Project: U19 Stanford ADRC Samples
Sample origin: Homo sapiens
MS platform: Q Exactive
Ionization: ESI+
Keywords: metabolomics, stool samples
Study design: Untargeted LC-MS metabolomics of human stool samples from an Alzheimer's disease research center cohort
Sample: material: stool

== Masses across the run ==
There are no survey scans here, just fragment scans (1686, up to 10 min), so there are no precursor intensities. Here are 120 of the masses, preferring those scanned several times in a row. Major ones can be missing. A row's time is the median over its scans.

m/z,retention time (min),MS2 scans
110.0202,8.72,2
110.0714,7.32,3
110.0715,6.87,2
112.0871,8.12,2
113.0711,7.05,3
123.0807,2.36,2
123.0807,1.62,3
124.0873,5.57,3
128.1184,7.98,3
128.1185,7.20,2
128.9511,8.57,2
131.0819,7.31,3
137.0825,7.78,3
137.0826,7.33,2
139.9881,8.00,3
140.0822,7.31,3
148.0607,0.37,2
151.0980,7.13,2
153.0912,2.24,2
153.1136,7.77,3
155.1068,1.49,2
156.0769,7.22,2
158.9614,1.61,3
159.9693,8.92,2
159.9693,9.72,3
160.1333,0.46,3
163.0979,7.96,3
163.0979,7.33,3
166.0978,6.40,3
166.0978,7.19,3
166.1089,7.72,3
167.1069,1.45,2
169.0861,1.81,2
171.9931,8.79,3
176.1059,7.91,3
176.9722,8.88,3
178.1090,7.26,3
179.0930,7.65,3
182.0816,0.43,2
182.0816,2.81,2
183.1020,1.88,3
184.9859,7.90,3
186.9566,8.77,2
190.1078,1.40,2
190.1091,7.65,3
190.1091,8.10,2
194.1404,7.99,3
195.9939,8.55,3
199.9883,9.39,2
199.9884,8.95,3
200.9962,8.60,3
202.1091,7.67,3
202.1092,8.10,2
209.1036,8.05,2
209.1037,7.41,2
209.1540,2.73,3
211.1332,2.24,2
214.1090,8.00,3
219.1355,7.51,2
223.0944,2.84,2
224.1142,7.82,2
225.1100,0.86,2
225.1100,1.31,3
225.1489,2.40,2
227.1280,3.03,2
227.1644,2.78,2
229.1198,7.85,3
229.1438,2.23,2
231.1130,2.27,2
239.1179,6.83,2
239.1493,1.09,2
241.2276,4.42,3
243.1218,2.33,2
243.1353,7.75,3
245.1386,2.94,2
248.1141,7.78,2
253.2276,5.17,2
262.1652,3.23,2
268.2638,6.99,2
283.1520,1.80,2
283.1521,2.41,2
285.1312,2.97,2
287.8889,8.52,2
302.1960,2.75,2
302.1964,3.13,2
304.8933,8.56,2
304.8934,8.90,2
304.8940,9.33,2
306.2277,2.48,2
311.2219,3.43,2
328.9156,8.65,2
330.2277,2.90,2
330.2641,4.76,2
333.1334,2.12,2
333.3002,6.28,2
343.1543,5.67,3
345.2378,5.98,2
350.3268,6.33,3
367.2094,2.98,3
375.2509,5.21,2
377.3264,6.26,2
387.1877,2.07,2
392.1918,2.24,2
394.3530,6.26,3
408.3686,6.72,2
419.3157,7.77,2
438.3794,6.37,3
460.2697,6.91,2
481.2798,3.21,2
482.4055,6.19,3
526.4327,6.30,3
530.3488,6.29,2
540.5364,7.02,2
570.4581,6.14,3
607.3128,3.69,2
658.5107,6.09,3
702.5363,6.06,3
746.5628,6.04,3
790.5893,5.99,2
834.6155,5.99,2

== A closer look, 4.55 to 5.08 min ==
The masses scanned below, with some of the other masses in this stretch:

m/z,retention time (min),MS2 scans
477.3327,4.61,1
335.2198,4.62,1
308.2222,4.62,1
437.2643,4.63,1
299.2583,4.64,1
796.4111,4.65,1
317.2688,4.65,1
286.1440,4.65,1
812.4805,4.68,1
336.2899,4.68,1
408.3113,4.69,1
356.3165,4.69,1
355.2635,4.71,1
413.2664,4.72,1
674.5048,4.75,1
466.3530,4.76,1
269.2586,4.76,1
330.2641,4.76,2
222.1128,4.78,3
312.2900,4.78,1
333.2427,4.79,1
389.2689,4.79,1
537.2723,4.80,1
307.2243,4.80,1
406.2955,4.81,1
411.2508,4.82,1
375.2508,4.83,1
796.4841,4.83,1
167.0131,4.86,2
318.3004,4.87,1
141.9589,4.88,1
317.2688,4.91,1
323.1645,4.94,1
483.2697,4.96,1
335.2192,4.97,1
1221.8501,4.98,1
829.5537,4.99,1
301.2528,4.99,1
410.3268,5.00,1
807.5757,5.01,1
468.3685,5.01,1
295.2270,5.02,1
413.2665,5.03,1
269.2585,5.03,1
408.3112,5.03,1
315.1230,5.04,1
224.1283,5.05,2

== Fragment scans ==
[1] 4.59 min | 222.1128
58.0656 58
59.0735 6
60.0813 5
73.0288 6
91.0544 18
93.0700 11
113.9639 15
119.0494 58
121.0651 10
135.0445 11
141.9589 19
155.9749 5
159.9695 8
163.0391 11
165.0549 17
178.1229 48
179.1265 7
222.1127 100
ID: Fragments: 178.1229 C11H16NO+, 165.0549 C9H9O3+, 119.0494 C8H7O+, 93.0700 C7H9+, 91.0544 C7H7+, 58.0656 C3H8N+. Ion formula C12H16NO3+; adduct and structure open. (p = 1.00)

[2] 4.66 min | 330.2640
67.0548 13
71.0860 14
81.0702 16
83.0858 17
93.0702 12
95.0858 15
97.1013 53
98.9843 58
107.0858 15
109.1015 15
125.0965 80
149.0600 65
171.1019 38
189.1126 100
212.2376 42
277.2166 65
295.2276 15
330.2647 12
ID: Assigned product ions: 277.2166 C18H29O2+, 212.2376 C14H30N+, 189.1126 C9H17O4+, 149.0600 C9H9O2+, 125.0965 C8H13O+, 97.1013 C7H13+. Ion formula C18H36NO4+; adduct and structure open. (p = 1.00)

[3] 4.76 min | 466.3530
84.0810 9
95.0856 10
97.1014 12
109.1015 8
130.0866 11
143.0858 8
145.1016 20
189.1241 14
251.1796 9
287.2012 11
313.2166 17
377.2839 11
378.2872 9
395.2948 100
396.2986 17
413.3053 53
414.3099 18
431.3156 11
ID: Fragment formulas: 413.3053 C27H41O3+, 395.2948 C27H39O2+, 145.1016 C11H13+. Ion formula C27H48NO5+; adduct and structure open. (p = 1.00) Likely class: Steroids and steroid derivatives.

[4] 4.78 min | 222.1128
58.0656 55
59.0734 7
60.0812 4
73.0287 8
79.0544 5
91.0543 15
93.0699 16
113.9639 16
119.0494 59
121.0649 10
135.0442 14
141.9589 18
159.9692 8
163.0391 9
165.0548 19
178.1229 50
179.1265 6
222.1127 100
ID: Peaks explained: 178.1229 C11H16NO+, 165.0548 C9H9O3+, 119.0494 C8H7O+, 93.0699 C7H9+, 91.0543 C7H7+, 58.0656 C3H8N+. Ion formula C12H16NO3+; adduct and structure open. (p = 1.00)

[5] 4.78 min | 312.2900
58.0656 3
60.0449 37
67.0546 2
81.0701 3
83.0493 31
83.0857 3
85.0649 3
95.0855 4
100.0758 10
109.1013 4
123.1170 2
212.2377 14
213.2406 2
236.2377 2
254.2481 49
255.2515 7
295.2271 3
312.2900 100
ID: Fragment formulas: 254.2481 C16H32NO+, 83.0493 C5H7O+, 60.0449 C2H6NO+. Best ion formula, uncertain: C19H38NO2+. (p = 0.77)

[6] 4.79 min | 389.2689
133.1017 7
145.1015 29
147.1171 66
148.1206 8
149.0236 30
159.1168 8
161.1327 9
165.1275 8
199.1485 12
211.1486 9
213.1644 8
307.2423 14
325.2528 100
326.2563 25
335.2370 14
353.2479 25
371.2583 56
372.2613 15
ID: Peaks explained: 325.2528 C23H33O+, 147.1171 C11H15+. Ion formula C24H37O4+; adduct and structure open. (p = 1.00) Likely class: Steroids and steroid derivatives.

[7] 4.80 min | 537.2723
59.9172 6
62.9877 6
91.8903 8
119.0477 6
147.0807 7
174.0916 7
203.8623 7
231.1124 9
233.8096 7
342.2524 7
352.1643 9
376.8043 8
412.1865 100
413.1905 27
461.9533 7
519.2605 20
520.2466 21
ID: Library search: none. No formula scored well. Mass differences fit NH3 to 520.2466, H2O to 519.2605.

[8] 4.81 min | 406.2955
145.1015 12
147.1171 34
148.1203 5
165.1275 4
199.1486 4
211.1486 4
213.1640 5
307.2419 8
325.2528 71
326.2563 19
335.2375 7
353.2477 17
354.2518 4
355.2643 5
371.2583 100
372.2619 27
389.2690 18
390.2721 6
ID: Fragment formulas: 389.2690 C24H37O4+, 371.2583 C24H35O3+, 325.2528 C23H33O+, 147.1171 C11H15+. Likely formula C24H36O4 ([M+NH4]+, ion C24H40NO4+). (p = 0.98). Likely class: Steroids and steroid derivatives.
Structure candidates for C24H36O4 [M+NH4]+, most likely first:
- 3,12-Diketocholanic acid, CC(CCC(=O)O)C1CCC2C3CCC4CC(=O)CCC4(C)C3CC(=O)C12C: 0.45
- 3,7-Diketocholanic acid, CC(CCC(=O)O)C1CCC2C3C(=O)CC4CC(=O)CCC4(C)C3CCC12C: 0.07
- not listed: 0.48

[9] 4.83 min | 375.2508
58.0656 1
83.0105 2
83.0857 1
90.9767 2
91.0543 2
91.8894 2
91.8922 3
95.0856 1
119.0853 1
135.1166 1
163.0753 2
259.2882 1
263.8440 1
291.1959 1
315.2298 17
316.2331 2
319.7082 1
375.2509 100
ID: Assigned product ions: 315.2298 C19H32NaO2+, 291.1959 C18H27O3+, 163.0753 C10H11O2+, 95.0856 C7H11+, 91.0543 C7H7+, 83.0105 C2H4NaO2+. Likely formula C21H36O4 ([M+Na]+, ion C21H36NaO4+). (p = 0.94)

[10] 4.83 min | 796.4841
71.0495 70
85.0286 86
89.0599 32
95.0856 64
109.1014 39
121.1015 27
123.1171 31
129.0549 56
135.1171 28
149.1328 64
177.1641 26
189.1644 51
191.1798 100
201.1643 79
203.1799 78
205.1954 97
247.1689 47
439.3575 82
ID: Assigned product ions: 205.1954 C15H25+, 191.1798 C14H23+, 85.0286 C4H5O2+. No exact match. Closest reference: Zingibroside R1, CC1(C)CCC2(C(=O)O)CCC3(C)C(=CCC4C5(C)CCC(OC6OC(C(=O)O)C(O)C(O)C6OC6OC(CO)C(O)C(O)C6O)C(C)(C)C5CCC43C)C2C1 ([M+NH4]+ 812.4791), shifted by -15.9949 (-O). Formula C42H66O13, [M+NH4]+. The scaffold is a hypothesis.

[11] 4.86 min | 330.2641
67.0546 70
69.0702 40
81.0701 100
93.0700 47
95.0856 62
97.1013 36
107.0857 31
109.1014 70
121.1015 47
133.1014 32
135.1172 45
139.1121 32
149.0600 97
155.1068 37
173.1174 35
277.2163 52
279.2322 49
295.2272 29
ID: Fragment formulas: 149.0600 C9H9O2+, 81.0701 C6H9+, 67.0546 C5H7+. Likely formula C18H32O4 ([M+NH4]+, ion C18H36NO4+). (p = 0.97)

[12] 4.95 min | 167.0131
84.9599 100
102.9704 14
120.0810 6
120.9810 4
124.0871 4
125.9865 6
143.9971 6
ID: Reads as inorganic or metal-containing ion. (p = 0.80)

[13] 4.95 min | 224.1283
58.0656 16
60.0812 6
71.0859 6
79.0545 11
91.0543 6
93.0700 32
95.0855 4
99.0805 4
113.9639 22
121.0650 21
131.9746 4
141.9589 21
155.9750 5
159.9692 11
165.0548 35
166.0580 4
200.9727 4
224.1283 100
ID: Assigned product ions: 165.0548 C9H9O3+, 121.0650 C8H9O+, 93.0700 C7H9+. Ion formula C12H18NO3+; adduct and structure open. (p = 1.00)

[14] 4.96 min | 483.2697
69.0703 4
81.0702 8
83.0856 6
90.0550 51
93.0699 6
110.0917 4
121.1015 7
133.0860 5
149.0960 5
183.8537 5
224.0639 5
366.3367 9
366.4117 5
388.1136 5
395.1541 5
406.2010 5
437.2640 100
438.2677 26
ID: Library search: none. Tentative formulas, best first: C24H39N2O8+, score 0.54. Top candidate: [M+H]+ of C24H38N2O8. Under C24H39N2O8+: assigned ions: 437.2640 C23H37N2O6+, 90.0550 C3H8NO2+, 81.0702 C6H9+. Mass differences fit CH2O2 to 437.2640.

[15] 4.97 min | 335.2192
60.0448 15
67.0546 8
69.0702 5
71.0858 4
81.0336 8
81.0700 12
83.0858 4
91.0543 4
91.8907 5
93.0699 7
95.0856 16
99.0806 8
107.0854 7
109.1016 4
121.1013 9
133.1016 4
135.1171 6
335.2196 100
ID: Best ion formula, uncertain: C18H32NaO4+. This scan alone may not settle the call. (p = 0.83)

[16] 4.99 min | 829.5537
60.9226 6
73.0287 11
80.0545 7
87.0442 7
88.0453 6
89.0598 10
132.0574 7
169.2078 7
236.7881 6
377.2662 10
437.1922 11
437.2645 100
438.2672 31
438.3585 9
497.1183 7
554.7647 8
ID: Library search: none. No formula scored well. Low-mass fragments fit 89.0598 C4H9O2+, 87.0442 C4H7O2+, 73.0287 C3H5O2+.

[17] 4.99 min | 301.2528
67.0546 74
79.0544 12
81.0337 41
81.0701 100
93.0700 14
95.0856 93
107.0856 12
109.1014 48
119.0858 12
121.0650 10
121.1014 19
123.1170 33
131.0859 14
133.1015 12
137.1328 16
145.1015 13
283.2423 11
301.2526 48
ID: Fragment formulas: 95.0856 C7H11+, 81.0701 C6H9+, 67.0546 C5H7+. Ion formula C21H33O+; adduct and structure open. (p = 0.99)

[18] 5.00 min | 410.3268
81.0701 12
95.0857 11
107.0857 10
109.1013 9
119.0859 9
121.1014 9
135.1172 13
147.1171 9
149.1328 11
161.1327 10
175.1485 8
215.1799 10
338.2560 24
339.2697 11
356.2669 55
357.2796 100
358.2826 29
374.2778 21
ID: Fragments: 357.2796 C24H37O2+, 135.1172 C10H15+, 81.0701 C6H9+. [M+NH4]+ of C24H40O4; probably Deoxycholic acid, CC(CCC(=O)O)C1CCC2C3CCC4CC(O)CCC4(C)C3CC(O)C12C or a near isomer. (p = 0.82). Likely class: Steroids and steroid derivatives.
Structure candidates for C24H40O4 [M+NH4]+, most likely first:
- Deoxycholic acid, CC(CCC(=O)O)C1CCC2C3CCC4CC(O)CCC4(C)C3CC(O)C12C: 0.40
- Hyodeoxycholic acid, CC(CCC(=O)O)C1CCC2C3CC(O)C4CC(O)CCC4(C)C3CCC12C: 0.08
- ChenoDeoxyCholic acid, CC(CCC(=O)O)C1CCC2C3C(O)CC4CC(O)CCC4(C)C3CCC12C: 0.08
- CC(CCC(=O)O)C1CCC2C3CCC4CC(O)CCC4(C)C3C(O)CC12C: 0.04
- 11beta,12beta-Dihydroxy-5beta-cholan-24-oic Acid, CC(CCC(=O)O)C1CCC2C3CCC4CCCCC4(C)C3C(O)C(O)C12C: 0.04
- not listed: 0.36

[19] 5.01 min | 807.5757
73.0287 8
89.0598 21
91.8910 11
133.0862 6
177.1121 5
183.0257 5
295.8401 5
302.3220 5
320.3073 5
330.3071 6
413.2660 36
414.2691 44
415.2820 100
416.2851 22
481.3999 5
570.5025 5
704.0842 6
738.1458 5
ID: Elutes with scan 18, and the two masses fit one molecule, C24H40O4, as [M+NH4]+ there and [2M+Na]+ here. The ion is then C48H80NaO8+.

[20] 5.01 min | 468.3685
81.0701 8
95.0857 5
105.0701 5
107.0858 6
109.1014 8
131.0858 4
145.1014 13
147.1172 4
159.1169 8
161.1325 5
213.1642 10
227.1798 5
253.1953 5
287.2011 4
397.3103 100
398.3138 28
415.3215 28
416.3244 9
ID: Assigned ions: 415.3215 C27H43O3+, 397.3103 C27H41O2+. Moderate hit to trihydroxycholestanoic acid, CC(CCCC(C)C1CCC2C3C(O)CC4CC(O)CCC4(C)C3CC(O)C12C)C(=O)O; C27H46O5 as [M+NH4]+. The formula is firmer than the structure. (Lipids and lipid-like molecules > Steroids and steroid derivatives)

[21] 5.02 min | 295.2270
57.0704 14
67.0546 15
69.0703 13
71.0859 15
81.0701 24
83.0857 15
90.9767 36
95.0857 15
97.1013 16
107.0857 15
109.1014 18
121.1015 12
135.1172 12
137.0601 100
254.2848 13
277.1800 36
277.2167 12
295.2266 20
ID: Fragment formulas: 137.0601 C8H9O2+, 109.1014 C8H13+, 97.1013 C7H13+, 95.0857 C7H11+, 83.0857 C6H11+, 81.0701 C6H9+. Ion formula C18H31O3+; adduct and structure open. (p = 0.99)

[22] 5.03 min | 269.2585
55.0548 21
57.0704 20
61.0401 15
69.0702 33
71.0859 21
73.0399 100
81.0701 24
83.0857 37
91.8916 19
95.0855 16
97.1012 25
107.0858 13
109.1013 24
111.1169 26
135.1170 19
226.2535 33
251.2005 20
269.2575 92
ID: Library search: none. Tentative formulas, best first: C16H33N2O+, score 0.30. Mass differences fit HNCO to 226.2535. Low-mass fragments fit 111.1169 C8H15+, 97.1012 C7H13+, 83.0857 C6H11+, 73.0399 C2H5N2O+, 69.0702 C5H9+.

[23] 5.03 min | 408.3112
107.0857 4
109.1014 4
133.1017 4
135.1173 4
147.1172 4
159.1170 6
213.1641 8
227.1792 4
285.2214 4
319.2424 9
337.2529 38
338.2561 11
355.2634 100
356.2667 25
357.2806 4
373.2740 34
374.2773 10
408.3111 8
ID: Assigned ions: 373.2740 C24H37O3+, 355.2634 C24H35O2+, 337.2529 C24H33O+, 319.2424 C24H31+, 213.1641 C16H21+, 159.1170 C12H15+. Tentatively 7alpha-hydroxy-3-oxo-5beta-cholan-24-oate, CC(CCC(=O)O)C1CCC2C3C(O)CC4CC(=O)CCC4(C)C3CCC12C or a related isomer (C24H38O4, [M+NH4]+). (p = 0.68). Likely class: Steroids and steroid derivatives.
Structure candidates for C24H38O4 [M+NH4]+, most likely first:
- 7alpha-hydroxy-3-oxo-5beta-cholan-24-oate, CC(CCC(=O)O)C1CCC2C3C(O)CC4CC(=O)CCC4(C)C3CCC12C: 0.41
- 12alpha-hydroxy-3-oxo-5beta-cholan-24-oate, CC(CCC(=O)O)C1CCC2C3CCC4CC(=O)CCC4(C)C3CC(O)C12C: 0.24
- 3beta-Hydroxy-11-oxo-5beta-cholan-24-oic Acid, CC(CCC(=O)O)C1CCC2C3CCC4CC(O)CCC4(C)C3C(=O)CC12C: 0.06
- CC(CCC(=O)O)C1CCC2C3CC(=O)C4CC(O)CCC4(C)C3CCC12C: 0.05
- not listed: 0.24

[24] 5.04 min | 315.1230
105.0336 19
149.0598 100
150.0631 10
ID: Assigned ions: 149.0598 C9H9O2+, 105.0336 C7H5O+. [M+H]+ of C18H18O5, probably Diethylene glycol dibenzoate, O=C(OCCOCCOC(=O)c1ccccc1)c1ccccc1. (p = 0.84).
Structure candidates for C18H18O5 [M+H]+, most likely first:
- Diethylene glycol dibenzoate, O=C(OCCOCCOC(=O)c1ccccc1)c1ccccc1: 0.84
- not listed: 0.16

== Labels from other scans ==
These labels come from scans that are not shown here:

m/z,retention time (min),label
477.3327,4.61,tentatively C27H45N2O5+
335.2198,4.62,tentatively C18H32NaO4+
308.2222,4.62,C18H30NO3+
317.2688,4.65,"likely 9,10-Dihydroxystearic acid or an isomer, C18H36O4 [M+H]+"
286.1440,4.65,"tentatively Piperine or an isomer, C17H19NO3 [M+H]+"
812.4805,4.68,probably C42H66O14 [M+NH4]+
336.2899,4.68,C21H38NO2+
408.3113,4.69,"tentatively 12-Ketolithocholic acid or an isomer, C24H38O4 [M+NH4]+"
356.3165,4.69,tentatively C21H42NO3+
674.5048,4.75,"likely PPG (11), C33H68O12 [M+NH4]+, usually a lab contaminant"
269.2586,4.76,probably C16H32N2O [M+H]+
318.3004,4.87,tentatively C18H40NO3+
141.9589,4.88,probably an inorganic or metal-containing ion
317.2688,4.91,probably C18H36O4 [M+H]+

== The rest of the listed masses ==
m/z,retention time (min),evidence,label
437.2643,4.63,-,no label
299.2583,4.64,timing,"probably [M+H-H2O]+ of the molecule that gives 317.2688 (likely 9,10-Dihydroxystearic acid or an isomer)"
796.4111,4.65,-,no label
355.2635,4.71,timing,probably [M+H-2H2O]+ of the molecule that gives 408.3113 (tentatively 12-Ketolithocholic acid or an isomer)
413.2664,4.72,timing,probably [M+Na]+ of the molecule that gives 408.3113 (tentatively 12-Ketolithocholic acid or an isomer)
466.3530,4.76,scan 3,C27H48NO5+
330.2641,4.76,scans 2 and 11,probably C18H32O4 [M+NH4]+
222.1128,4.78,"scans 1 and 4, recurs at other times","C12H16NO3+ (perhaps background, or a peak's tail)"
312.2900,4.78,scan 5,tentatively C19H38NO2+
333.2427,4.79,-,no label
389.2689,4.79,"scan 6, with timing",probably [M+H]+ of the molecule that gives 406.2955 (C24H36O4)
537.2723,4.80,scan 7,no label
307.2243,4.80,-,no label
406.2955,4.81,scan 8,probably C24H36O4 [M+NH4]+
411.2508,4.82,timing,probably [M+Na]+ of the molecule that gives 406.2955 (C24H36O4)
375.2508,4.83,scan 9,probably C21H36O4 [M+Na]+
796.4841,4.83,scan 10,probably C42H66O13 [M+NH4]+
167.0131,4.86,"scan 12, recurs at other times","probably an inorganic or metal-containing ion (perhaps background, or a peak's tail)"
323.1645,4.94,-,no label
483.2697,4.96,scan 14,no label
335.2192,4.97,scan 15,tentatively C18H32NaO4+
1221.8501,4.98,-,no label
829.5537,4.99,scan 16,no label
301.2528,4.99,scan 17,C21H33O+
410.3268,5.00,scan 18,"likely Deoxycholic acid or an isomer, C24H40O4 [M+NH4]+"
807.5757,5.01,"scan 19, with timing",probably [2M+Na]+ of the molecule that gives 410.3268 (likely Deoxycholic acid or an isomer)
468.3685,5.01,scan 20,"tentatively trihydroxycholestanoic acid or an isomer, C27H46O5 [M+NH4]+"
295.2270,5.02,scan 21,C18H31O3+
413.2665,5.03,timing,probably [M+Na]+ of the molecule that gives 408.3112 (tentatively 7alpha-hydroxy-3-oxo-5beta-cholan-24-oate or an isomer)
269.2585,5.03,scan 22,no label
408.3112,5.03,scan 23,"tentatively 7alpha-hydroxy-3-oxo-5beta-cholan-24-oate or an isomer, C24H38O4 [M+NH4]+"
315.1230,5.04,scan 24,"likely Diethylene glycol dibenzoate, C18H18O5 [M+H]+, usually a lab contaminant"
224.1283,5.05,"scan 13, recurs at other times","C12H18NO3+ (perhaps background, or a peak's tail)"

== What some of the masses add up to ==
- At 4.65 min, 2 masses probably come from one molecule, likely 9,10-Dihydroxystearic acid or an isomer (C18H36O4): 317.2688 [M+H]+ and 299.2583 [M+H-H2O]+.
- At 4.69 min, 3 masses probably come from one molecule, tentatively 12-Ketolithocholic acid or an isomer (C24H38O4): 408.3113 [M+NH4]+, 413.2664 [M+Na]+ and 355.2635 [M+H-2H2O]+.
- At 4.81 min, 3 masses probably come from one molecule, C24H36O4: 406.2955 [M+NH4]+, 389.2689 [M+H]+ and 411.2508 [M+Na]+.
- At 5.00 min, 2 masses probably come from one molecule, likely Deoxycholic acid or an isomer (C24H40O4): 410.3268 [M+NH4]+ and 807.5757 [2M+Na]+.
- At 5.03 min, 2 masses probably come from one molecule, tentatively 7alpha-hydroxy-3-oxo-5beta-cholan-24-oate or an isomer (C24H38O4): 408.3112 [M+NH4]+ and 413.2665 [M+Na]+.